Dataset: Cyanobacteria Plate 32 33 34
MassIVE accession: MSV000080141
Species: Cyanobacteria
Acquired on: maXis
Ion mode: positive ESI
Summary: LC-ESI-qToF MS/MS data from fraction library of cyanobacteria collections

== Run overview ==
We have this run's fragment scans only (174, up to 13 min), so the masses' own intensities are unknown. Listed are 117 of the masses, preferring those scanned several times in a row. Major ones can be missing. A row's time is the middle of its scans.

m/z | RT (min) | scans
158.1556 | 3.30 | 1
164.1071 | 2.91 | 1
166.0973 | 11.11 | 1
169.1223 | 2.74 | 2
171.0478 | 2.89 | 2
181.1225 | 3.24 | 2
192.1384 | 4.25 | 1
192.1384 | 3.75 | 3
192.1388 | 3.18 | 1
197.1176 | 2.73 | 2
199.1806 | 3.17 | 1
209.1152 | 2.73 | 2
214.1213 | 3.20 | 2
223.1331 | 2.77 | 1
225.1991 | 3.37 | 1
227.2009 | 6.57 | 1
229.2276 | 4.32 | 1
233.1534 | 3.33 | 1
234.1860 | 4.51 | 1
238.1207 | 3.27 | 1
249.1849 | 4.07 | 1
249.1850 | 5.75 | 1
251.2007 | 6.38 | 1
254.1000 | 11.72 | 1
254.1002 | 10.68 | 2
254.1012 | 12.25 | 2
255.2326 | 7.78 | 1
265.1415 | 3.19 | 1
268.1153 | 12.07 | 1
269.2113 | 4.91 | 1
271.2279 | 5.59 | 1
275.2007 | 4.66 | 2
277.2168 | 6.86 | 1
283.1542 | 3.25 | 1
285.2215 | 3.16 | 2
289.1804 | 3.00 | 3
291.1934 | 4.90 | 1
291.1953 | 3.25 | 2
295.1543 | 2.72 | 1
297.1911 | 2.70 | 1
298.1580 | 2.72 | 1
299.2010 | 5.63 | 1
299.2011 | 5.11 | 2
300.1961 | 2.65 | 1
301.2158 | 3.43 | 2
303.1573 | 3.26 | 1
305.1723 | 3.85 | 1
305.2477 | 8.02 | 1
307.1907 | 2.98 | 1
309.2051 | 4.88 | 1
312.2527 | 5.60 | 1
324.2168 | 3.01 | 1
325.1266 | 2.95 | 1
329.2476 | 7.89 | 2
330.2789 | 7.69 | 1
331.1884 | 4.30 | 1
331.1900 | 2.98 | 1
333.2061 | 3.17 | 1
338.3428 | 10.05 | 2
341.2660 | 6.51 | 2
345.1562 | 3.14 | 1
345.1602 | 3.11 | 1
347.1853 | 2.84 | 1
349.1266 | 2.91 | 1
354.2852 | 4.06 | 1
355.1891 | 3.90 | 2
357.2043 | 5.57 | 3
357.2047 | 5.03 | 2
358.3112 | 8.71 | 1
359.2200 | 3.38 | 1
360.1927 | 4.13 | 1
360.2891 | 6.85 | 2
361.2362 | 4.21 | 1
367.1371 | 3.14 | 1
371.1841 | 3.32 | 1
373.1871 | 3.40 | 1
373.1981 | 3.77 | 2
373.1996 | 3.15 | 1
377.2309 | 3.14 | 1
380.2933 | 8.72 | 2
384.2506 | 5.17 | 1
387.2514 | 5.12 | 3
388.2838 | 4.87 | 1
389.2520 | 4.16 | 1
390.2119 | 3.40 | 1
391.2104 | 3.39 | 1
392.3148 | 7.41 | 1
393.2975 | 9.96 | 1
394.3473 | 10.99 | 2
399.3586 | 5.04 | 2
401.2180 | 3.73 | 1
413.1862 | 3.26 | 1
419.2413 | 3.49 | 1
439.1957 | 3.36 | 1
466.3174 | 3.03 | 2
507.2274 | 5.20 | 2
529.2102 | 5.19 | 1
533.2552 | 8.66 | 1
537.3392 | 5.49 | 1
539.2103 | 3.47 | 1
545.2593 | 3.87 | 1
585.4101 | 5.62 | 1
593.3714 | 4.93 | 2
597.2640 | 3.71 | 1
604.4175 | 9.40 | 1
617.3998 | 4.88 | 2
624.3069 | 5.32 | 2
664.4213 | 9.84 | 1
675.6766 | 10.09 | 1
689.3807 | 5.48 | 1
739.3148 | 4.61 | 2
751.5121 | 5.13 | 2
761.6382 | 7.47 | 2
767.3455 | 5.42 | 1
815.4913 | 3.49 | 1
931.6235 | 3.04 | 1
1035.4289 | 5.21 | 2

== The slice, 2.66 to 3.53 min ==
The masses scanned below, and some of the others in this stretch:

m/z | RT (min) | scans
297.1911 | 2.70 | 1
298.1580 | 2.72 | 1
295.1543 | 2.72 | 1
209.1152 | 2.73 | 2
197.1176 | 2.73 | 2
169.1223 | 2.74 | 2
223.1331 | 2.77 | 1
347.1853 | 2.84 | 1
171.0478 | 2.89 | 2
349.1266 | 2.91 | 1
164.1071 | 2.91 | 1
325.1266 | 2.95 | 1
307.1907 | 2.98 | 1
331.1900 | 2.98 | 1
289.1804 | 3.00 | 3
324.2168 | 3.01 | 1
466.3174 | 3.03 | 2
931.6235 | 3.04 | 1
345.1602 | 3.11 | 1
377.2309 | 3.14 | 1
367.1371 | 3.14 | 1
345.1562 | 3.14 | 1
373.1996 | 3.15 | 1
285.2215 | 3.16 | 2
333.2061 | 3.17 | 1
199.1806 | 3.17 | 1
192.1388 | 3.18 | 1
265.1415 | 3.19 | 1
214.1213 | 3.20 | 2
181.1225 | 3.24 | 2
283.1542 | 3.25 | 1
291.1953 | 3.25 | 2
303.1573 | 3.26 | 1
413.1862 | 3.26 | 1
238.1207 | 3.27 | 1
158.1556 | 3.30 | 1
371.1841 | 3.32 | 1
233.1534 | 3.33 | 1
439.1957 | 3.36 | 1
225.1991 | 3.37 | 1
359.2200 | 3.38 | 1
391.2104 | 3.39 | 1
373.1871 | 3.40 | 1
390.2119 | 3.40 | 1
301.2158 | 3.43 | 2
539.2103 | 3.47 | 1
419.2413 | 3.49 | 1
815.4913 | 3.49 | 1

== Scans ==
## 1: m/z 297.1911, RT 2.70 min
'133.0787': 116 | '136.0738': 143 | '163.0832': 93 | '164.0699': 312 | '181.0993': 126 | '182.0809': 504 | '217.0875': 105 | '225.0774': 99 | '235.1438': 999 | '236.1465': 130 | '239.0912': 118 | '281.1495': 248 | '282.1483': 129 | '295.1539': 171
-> No confident match or formula.

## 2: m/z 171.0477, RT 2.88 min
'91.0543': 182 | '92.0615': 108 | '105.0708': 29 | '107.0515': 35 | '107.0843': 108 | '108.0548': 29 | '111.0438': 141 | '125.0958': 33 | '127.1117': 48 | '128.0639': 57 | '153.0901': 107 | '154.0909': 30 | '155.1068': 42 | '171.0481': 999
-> Tentative composition C8H11O2S+. This spectrum alone may not be enough to confirm it.

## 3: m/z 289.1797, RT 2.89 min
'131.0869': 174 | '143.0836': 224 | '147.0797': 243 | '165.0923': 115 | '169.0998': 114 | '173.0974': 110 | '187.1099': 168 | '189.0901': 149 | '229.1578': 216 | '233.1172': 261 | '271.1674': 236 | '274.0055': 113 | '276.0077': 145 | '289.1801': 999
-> Ion formula C18H25O3+; adduct and structure open. This scan alone may not settle the call.

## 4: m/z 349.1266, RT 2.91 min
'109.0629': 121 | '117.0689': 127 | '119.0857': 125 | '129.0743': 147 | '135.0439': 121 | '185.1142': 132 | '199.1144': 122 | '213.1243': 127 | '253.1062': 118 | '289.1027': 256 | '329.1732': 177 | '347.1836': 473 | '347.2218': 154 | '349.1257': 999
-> Small ions: 119.0857 C9H11+.

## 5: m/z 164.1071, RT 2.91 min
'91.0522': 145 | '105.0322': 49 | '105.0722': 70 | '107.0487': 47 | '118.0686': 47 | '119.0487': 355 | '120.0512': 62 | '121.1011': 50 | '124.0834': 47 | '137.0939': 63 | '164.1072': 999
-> Ion formula C10H14NO+; adduct and structure open.

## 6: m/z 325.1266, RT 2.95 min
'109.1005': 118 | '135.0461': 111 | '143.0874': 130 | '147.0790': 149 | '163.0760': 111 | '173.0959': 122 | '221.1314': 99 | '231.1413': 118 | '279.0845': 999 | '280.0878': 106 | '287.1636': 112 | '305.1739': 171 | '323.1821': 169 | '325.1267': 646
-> Precursor loses C2H6O to 279.0845. Small ions: 109.1005 C8H13+.

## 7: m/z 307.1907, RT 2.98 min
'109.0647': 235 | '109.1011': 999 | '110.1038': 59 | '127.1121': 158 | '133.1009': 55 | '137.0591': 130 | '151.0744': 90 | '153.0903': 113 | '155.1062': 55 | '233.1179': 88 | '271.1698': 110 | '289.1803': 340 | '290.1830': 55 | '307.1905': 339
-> Ion formula C18H27O4+; adduct and structure open. Confidence 1.00.
Peak assignments: m/z 307.1905 precursor; m/z 289.1803 C18H25O3+ (loss of H2O); m/z 271.1698 C18H23O2+ (loss of 2 H2O); m/z 233.1179 C14H17O3+ (loss of C4H10O); m/z 155.1062 C9H15O2+; m/z 153.0903 C9H13O2+; m/z 151.0744 C9H11O2+; m/z 137.0591 C8H9O2+; m/z 133.1009 C10H13+; m/z 127.1121 C8H15O+; m/z 109.1011 C8H13+; m/z 109.0647 C7H9O+

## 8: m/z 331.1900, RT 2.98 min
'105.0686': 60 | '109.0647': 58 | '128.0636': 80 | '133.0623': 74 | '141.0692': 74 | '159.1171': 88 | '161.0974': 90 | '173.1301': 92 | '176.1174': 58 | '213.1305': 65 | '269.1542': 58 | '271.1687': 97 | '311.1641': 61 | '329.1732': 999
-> Tentative composition C20H27O4+.

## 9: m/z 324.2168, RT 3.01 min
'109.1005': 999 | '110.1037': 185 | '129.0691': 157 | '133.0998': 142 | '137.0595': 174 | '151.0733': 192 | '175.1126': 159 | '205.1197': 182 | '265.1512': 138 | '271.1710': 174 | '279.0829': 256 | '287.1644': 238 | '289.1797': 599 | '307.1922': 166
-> Tentative composition C18H30NO4+. Confidence 0.87.
Peak assignments: m/z 307.1922 C18H27O4+ (loss of NH3); m/z 289.1797 C18H25O3+ (loss of H2O + NH3); m/z 175.1126 C12H15O+; m/z 137.0595 C8H9O2+; m/z 129.0691 C10H9+; m/z 109.1005 C8H13+

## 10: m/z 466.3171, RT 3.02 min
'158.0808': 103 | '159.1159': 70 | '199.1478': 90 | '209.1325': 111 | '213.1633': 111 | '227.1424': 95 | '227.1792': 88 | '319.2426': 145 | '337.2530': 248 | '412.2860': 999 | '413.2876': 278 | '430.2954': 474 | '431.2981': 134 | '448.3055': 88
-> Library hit: glycocholic acid; C26H43NO6; [M+H]+; CC(CCC(=O)NCC(=O)O)C1CCC2C3C(O)CC4CC(O)CCC4(C)C3CC(O)C12C. Class: Lipids and lipid-like molecules / Steroids and steroid derivatives.
Peak assignments: m/z 448.3055 C26H42NO5+ (loss of H2O); m/z 430.2954 C26H40NO4+ (loss of 2 H2O); m/z 412.2860 C26H38NO3+ (loss of 3 H2O); m/z 337.2530 C24H33O+; m/z 319.2426 C24H31+; m/z 227.1792 C17H23+; m/z 227.1424 C16H19O+; m/z 213.1633 C16H21+; m/z 209.1325 C16H17+; m/z 199.1478 C15H19+; m/z 159.1159 C12H15+; m/z 158.0808 C7H12NO3+

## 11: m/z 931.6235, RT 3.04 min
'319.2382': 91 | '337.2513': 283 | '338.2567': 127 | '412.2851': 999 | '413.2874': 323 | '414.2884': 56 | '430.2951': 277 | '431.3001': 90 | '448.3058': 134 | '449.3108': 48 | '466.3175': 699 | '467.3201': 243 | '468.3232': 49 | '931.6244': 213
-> Appears at about the same time as scan 10, and together they fit one molecule, C26H43NO6, as [M+H]+ there and [2M+H]+ here. That would make the ion C52H87N2O12+.
Peak assignments: m/z 931.6244 precursor; m/z 466.3175 C26H44NO6+; m/z 448.3058 C26H42NO5+; m/z 430.2951 C26H40NO4+; m/z 412.2851 C26H38NO3+; m/z 337.2513 C24H33O+; m/z 319.2382 C19H31N2O2+

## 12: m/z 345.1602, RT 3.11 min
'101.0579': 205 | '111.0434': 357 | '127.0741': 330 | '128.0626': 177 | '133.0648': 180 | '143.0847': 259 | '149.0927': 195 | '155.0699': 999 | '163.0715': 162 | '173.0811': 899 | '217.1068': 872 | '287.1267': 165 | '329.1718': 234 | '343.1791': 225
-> The ion at 173.0811 would be the monomer if this is a proton-bound dimer. Small ions: 143.0847 C11H11+.

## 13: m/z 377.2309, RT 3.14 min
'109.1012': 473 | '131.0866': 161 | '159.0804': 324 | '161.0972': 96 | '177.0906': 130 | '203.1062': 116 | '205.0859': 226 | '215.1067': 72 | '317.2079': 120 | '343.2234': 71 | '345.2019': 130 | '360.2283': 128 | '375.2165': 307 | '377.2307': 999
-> Tentative composition C20H34NaO5+. Confidence 0.53.
Peak assignments: m/z 377.2307 precursor; m/z 360.2283 C20H33NaO4+•; m/z 345.2019 C19H30NaO4+ (loss of CH4O); m/z 317.2079 C18H30NaO3+ (loss of C2H4O2); m/z 205.0859 C12H13O3+; m/z 203.1062 C13H15O2+; m/z 177.0906 C11H13O2+; m/z 159.0804 C11H11O+; m/z 109.1012 C8H13+

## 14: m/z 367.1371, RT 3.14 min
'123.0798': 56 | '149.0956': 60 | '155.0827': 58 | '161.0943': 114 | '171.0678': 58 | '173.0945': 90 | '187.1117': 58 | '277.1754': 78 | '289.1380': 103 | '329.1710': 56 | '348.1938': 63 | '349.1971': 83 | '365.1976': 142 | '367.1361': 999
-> Tentative composition C16H24NaO8+. Confidence 0.53.
Peak assignments: m/z 367.1361 precursor; m/z 187.1117 C13H15O+; m/z 173.0945 C10H14NaO+; m/z 161.0943 C9H14NaO+; m/z 149.0956 C10H13O+; m/z 123.0798 C8H11O+

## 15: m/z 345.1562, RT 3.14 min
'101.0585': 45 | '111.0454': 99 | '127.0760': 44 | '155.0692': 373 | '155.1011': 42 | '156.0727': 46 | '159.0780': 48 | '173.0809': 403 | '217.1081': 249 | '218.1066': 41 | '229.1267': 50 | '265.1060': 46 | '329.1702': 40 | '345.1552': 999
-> The ion at 173.0809 would be the monomer if this is a proton-bound dimer. Small ions: 127.0760 C7H11O2+.

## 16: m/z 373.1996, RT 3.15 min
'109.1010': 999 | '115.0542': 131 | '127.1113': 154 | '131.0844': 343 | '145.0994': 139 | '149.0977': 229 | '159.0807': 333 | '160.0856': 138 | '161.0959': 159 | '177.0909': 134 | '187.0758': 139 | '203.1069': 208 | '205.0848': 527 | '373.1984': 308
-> Tentative composition C20H30NaO5+. Confidence 0.66.
Chance of each structure for C20H30O5 [M+Na]+: 0.36 Andrographolide, C=C1CCC2C(C)(CO)C(O)CCC2(C)C1CC=C1C(=O)OCC1O; 0.64 other
Peak assignments: m/z 373.1984 precursor; m/z 205.0848 C12H13O3+; m/z 203.1069 C13H15O2+; m/z 187.0758 C12H11O2+; m/z 177.0909 C11H13O2+; m/z 161.0959 C11H13O+; m/z 159.0807 C11H11O+; m/z 131.0844 C10H11+; m/z 127.1113 C8H15O+; m/z 115.0542 C9H7+; m/z 109.1010 C8H13+

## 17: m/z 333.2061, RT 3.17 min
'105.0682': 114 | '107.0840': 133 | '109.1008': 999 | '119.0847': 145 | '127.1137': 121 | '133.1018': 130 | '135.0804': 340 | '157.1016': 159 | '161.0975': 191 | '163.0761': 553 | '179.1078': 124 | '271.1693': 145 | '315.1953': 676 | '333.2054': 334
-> Tentative composition C20H29O4+. This ion alone may not settle the call. Confidence 0.56.
Peak assignments: m/z 333.2054 precursor; m/z 315.1953 C20H27O3+ (loss of H2O); m/z 271.1693 C18H23O2+ (loss of C2H6O2); m/z 179.1078 C11H15O2+; m/z 163.0761 C10H11O2+; m/z 157.1016 C12H13+; m/z 135.0804 C9H11O+; m/z 133.1018 C10H13+; m/z 119.0847 C9H11+; m/z 109.1008 C8H13+

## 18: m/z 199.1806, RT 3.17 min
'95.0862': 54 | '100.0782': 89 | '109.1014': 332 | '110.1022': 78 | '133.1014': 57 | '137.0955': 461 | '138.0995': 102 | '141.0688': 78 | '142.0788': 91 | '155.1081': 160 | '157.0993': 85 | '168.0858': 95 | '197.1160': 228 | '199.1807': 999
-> Tentative composition C11H23N2O+. This ion alone may not settle the call.

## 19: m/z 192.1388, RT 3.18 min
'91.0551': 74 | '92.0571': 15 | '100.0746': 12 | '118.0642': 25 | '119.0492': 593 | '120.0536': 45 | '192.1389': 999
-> Ion formula C12H18NO+; adduct and structure open. Confidence 1.00. Likely class: Benzene and substituted derivatives.
Peak assignments: m/z 119.0492 C8H7O+ (loss of C4H11N); m/z 118.0642 C8H8N+ (loss of C4H10O); m/z 91.0551 C7H7+

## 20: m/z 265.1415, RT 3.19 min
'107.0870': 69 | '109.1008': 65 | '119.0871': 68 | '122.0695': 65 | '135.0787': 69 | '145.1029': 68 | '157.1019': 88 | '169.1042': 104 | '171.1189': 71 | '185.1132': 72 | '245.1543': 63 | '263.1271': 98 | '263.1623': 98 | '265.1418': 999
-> Tentative composition C13H22NaO4+. This scan alone may not settle the call.

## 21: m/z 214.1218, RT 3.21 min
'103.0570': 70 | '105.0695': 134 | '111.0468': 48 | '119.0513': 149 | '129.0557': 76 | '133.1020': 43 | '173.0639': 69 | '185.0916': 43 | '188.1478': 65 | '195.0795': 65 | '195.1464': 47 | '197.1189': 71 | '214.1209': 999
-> Tentative composition C12H17NNaO+. This ion alone may not settle the call.

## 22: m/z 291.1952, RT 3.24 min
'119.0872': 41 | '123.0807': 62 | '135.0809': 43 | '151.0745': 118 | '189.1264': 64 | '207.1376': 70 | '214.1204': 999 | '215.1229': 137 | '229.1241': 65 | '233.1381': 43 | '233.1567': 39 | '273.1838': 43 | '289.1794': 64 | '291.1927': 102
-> Tentative composition C18H27O3+. Much of the strong signal is not assigned to this ion.

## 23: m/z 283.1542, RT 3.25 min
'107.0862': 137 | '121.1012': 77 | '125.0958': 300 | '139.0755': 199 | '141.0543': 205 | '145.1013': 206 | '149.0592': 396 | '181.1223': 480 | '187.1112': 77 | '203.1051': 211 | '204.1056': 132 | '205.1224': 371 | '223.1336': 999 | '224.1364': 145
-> Likely formula C15H22O5 ([M+H]+, ion C15H23O5+). Confidence 0.83.
Peak assignments: m/z 223.1336 C13H19O3+ (loss of C2H4O2); m/z 205.1224 C13H17O2+ (loss of C2H6O3); m/z 187.1112 C13H15O+; m/z 181.1223 C11H17O2+; m/z 149.0592 C9H9O2+; m/z 145.1013 C11H13+; m/z 141.0543 C7H9O3+; m/z 139.0755 C8H11O2+; m/z 125.0958 C8H13O+; m/z 121.1012 C9H13+; m/z 107.0862 C8H11+

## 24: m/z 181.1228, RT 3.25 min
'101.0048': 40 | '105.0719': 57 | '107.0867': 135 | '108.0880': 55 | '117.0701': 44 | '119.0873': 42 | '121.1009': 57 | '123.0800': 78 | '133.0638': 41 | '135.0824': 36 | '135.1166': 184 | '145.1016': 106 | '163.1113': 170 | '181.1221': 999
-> [M+H]+ of C11H16O2, probably Dihydroactinidiolide, CC1(C)CCCC2(C)OC(=O)C=C12. Confidence 0.72.
Chance of each structure for C11H16O2 [M+H]+: 0.72 Dihydroactinidiolide, CC1(C)CCCC2(C)OC(=O)C=C12; 0.06 3,6,6-trimethyl-4,5,7,7a-tetrahydro-1-benzofuran-2-one, CC1=C2CCC(C)(C)CC2OC1=O; 0.05 3,4-dimethyl-1-oxaspiro[4.5]dec-3-en-2-one, CC1=C(C)C2(CCCCC2)OC1=O; 0.17 other
Peak assignments: m/z 181.1221 precursor; m/z 163.1113 C11H15O+ (loss of H2O); m/z 145.1016 C11H13+ (loss of 2 H2O); m/z 135.1166 C10H15+ (loss of CH2O2); m/z 133.0638 C9H9O+; m/z 123.0800 C8H11O+ (loss of C3H6O); m/z 121.1009 C9H13+ (loss of C2H4O2); m/z 117.0701 C9H9+

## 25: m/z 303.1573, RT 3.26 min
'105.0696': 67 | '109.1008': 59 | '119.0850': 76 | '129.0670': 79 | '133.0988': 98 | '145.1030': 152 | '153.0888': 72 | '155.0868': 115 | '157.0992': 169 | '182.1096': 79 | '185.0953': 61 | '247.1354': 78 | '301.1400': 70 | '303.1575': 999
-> Likely formula C16H24O4 ([M+Na]+, ion C16H24NaO4+).

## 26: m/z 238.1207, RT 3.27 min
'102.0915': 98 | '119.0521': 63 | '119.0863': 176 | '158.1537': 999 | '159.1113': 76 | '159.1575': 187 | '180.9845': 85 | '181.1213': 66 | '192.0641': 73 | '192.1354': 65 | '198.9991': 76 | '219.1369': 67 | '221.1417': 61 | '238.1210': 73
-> Ion formula C14H17NNaO+; adduct and structure open. This ion alone may not settle the call. Much of the strong signal is not assigned to this ion.

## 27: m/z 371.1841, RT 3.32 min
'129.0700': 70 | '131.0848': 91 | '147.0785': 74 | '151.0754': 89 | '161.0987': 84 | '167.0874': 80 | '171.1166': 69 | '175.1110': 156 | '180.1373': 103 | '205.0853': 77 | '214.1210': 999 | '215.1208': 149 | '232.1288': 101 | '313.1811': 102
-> Small ions: 171.1166 C13H15+, 131.0848 C10H11+, 129.0700 C10H9+.

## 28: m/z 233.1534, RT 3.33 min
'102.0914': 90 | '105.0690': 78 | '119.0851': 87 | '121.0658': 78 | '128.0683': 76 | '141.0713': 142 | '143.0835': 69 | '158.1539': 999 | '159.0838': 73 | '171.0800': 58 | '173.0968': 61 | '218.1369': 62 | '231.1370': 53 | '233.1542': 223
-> Tentative composition C15H21O2+. This ion alone may not settle the call. Much of the strong signal is not assigned to this ion.

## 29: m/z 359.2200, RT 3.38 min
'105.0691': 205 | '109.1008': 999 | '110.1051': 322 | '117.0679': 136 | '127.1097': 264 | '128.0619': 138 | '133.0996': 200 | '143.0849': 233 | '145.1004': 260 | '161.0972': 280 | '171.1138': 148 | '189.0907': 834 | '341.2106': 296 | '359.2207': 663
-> Likely formula C22H30O4 ([M+H]+, ion C22H31O4+). Confidence 0.81.
Chance of each structure for C22H30O4 [M+H]+: 0.11 CC(C=CC=C(C)C(=O)CC12OC1(C)CC(O)CC2(C)C)=CC=CC=O (in silico); 0.89 other
Peak assignments: m/z 359.2207 precursor; m/z 341.2106 C22H29O3+ (loss of H2O); m/z 189.0907 C12H13O2+; m/z 145.1004 C11H13+; m/z 143.0849 C11H11+; m/z 128.0619 C10H8+•; m/z 109.1008 C8H13+; m/z 105.0691 C8H9+

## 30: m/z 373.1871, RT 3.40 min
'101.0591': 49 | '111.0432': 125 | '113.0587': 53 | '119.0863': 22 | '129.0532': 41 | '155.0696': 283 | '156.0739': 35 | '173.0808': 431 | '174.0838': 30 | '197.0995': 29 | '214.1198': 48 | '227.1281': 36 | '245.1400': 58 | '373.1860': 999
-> Likely formula C18H28O8 ([M+H]+, ion C18H29O8+). Confidence 0.83.
Chance of each structure for C18H28O8 [M+H]+: 0.12 O=C1CCCCC(=O)OCCOC(=O)CCCCC(=O)OCCCCO1 (in silico); 0.03 O=C1CCCCC(=O)OCCCCOC(=O)CCC(=O)OCCCCO1 (in silico); 0.85 other
Peak assignments: m/z 227.1281 C12H19O4+; m/z 173.0808 C8H13O4+; m/z 155.0696 C8H11O3+; m/z 119.0863 C9H11+; m/z 113.0587 C6H9O2+; m/z 111.0432 C6H7O2+; m/z 101.0591 C5H9O2+

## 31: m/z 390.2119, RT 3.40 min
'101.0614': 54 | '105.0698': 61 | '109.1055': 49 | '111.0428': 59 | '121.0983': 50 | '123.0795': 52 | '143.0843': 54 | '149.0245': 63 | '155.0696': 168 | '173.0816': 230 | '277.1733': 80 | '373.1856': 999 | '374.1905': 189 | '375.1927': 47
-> Appears at about the same time as scan 30, and the two masses fit one molecule, C18H28O8, as [M+H]+ there and [M+NH4]+ here. The ion is then C18H32NO8+.
Peak assignments: m/z 373.1856 C18H29O8+ (loss of NH3); m/z 173.0816 C8H13O4+; m/z 155.0696 C8H11O3+; m/z 123.0795 C8H11O+; m/z 105.0698 C8H9+

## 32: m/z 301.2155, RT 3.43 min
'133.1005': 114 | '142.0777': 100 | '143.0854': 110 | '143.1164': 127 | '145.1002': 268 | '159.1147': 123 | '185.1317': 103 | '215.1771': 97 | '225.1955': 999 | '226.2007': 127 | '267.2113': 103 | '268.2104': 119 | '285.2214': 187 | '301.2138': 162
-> Tentative composition C20H29O2+. Much of the strong signal is not assigned to this ion.

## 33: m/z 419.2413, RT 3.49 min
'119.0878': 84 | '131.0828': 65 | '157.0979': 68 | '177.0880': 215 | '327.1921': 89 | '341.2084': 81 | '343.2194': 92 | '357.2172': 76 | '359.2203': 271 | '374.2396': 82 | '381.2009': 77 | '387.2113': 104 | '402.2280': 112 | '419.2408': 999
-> Tentative composition C22H36NaO6+. Confidence 0.83.
Peak assignments: m/z 419.2408 precursor; m/z 387.2113 C21H32NaO5+ (loss of CH4O); m/z 359.2203 C20H32NaO4+ (loss of C2H4O2); m/z 341.2084 C20H30NaO3+ (loss of C2H6O3); m/z 327.1921 C19H28NaO3+ (loss of C3H8O3); m/z 177.0880 C9H14NaO2+

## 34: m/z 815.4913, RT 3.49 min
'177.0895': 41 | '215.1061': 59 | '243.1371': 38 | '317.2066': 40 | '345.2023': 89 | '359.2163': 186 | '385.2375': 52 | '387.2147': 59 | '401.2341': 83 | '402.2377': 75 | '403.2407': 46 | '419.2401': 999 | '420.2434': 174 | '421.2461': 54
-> Tentative composition C44H72NaO12+. Confidence 0.55.
Peak assignments: m/z 401.2341 C24H33O5+; m/z 385.2375 C24H33O4+; m/z 345.2023 C19H30NaO4+; m/z 317.2066 C18H30NaO3+; m/z 215.1061 C14H15O2+; m/z 177.0895 C9H14NaO2+

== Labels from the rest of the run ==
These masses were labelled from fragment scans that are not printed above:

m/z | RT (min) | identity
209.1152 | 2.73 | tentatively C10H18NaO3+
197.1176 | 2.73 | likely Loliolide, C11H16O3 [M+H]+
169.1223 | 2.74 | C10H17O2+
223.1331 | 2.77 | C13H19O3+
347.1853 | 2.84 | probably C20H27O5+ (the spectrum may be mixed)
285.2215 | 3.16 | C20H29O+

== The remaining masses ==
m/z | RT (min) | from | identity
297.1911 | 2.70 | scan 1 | no label
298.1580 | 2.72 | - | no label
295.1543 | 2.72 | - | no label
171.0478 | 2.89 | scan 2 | tentatively C8H11O2S+
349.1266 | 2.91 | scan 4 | no label
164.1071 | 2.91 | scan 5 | probably C10H14NO+
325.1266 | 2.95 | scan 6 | no label
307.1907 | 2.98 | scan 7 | C18H27O4+
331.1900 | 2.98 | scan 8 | tentatively C20H27O4+
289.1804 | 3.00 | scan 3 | probably C18H25O3+
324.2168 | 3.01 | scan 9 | tentatively C18H30NO4+
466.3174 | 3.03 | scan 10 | putatively glycocholic acid, C26H43NO6 [M+H]+
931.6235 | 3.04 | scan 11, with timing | probably [2M+H]+ of the molecule that gives 466.3174 (putatively glycocholic acid)
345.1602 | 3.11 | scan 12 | no label
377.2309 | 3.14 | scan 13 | tentatively C20H34NaO5+
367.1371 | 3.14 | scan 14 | tentatively C16H24NaO8+
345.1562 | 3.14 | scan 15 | no label
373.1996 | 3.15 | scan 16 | tentatively C20H30NaO5+
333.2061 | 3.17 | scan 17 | tentatively C20H29O4+
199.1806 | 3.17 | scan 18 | tentatively C11H23N2O+
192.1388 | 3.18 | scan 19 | C12H18NO+
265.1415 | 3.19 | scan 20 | tentatively C13H22NaO4+
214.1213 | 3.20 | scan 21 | tentatively C12H17NNaO+
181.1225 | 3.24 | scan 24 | likely Dihydroactinidiolide, C11H16O2 [M+H]+
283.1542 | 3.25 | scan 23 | probably C15H22O5 [M+H]+
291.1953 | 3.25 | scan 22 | tentatively C18H27O3+ (the spectrum may be mixed)
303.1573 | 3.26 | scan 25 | probably C16H24O4 [M+Na]+
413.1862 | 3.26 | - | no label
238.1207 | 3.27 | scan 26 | probably C14H17NNaO+ (the spectrum may be mixed)
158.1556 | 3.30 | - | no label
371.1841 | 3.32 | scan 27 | no label
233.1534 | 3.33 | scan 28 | tentatively C15H21O2+ (the spectrum may be mixed)
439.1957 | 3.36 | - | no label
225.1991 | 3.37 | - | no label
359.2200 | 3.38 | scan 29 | probably C22H30O4 [M+H]+
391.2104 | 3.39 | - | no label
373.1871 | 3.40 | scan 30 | probably C18H28O8 [M+H]+
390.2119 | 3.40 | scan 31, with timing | probably [M+NH4]+ of the molecule that gives 373.1871 (C18H28O8)
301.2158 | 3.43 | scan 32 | tentatively C20H29O2+ (the spectrum may be mixed)
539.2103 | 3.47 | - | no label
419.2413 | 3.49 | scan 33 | tentatively C22H36NaO6+
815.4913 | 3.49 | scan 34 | tentatively C44H72NaO12+

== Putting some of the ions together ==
- At 3.03 min, 2 masses probably come from one molecule, putatively glycocholic acid (C26H43NO6): 466.3174 [M+H]+ and 931.6235 [2M+H]+.
- At 3.40 min, 2 masses probably come from one molecule, C18H28O8: 373.1871 [M+H]+ and 390.2119 [M+NH4]+.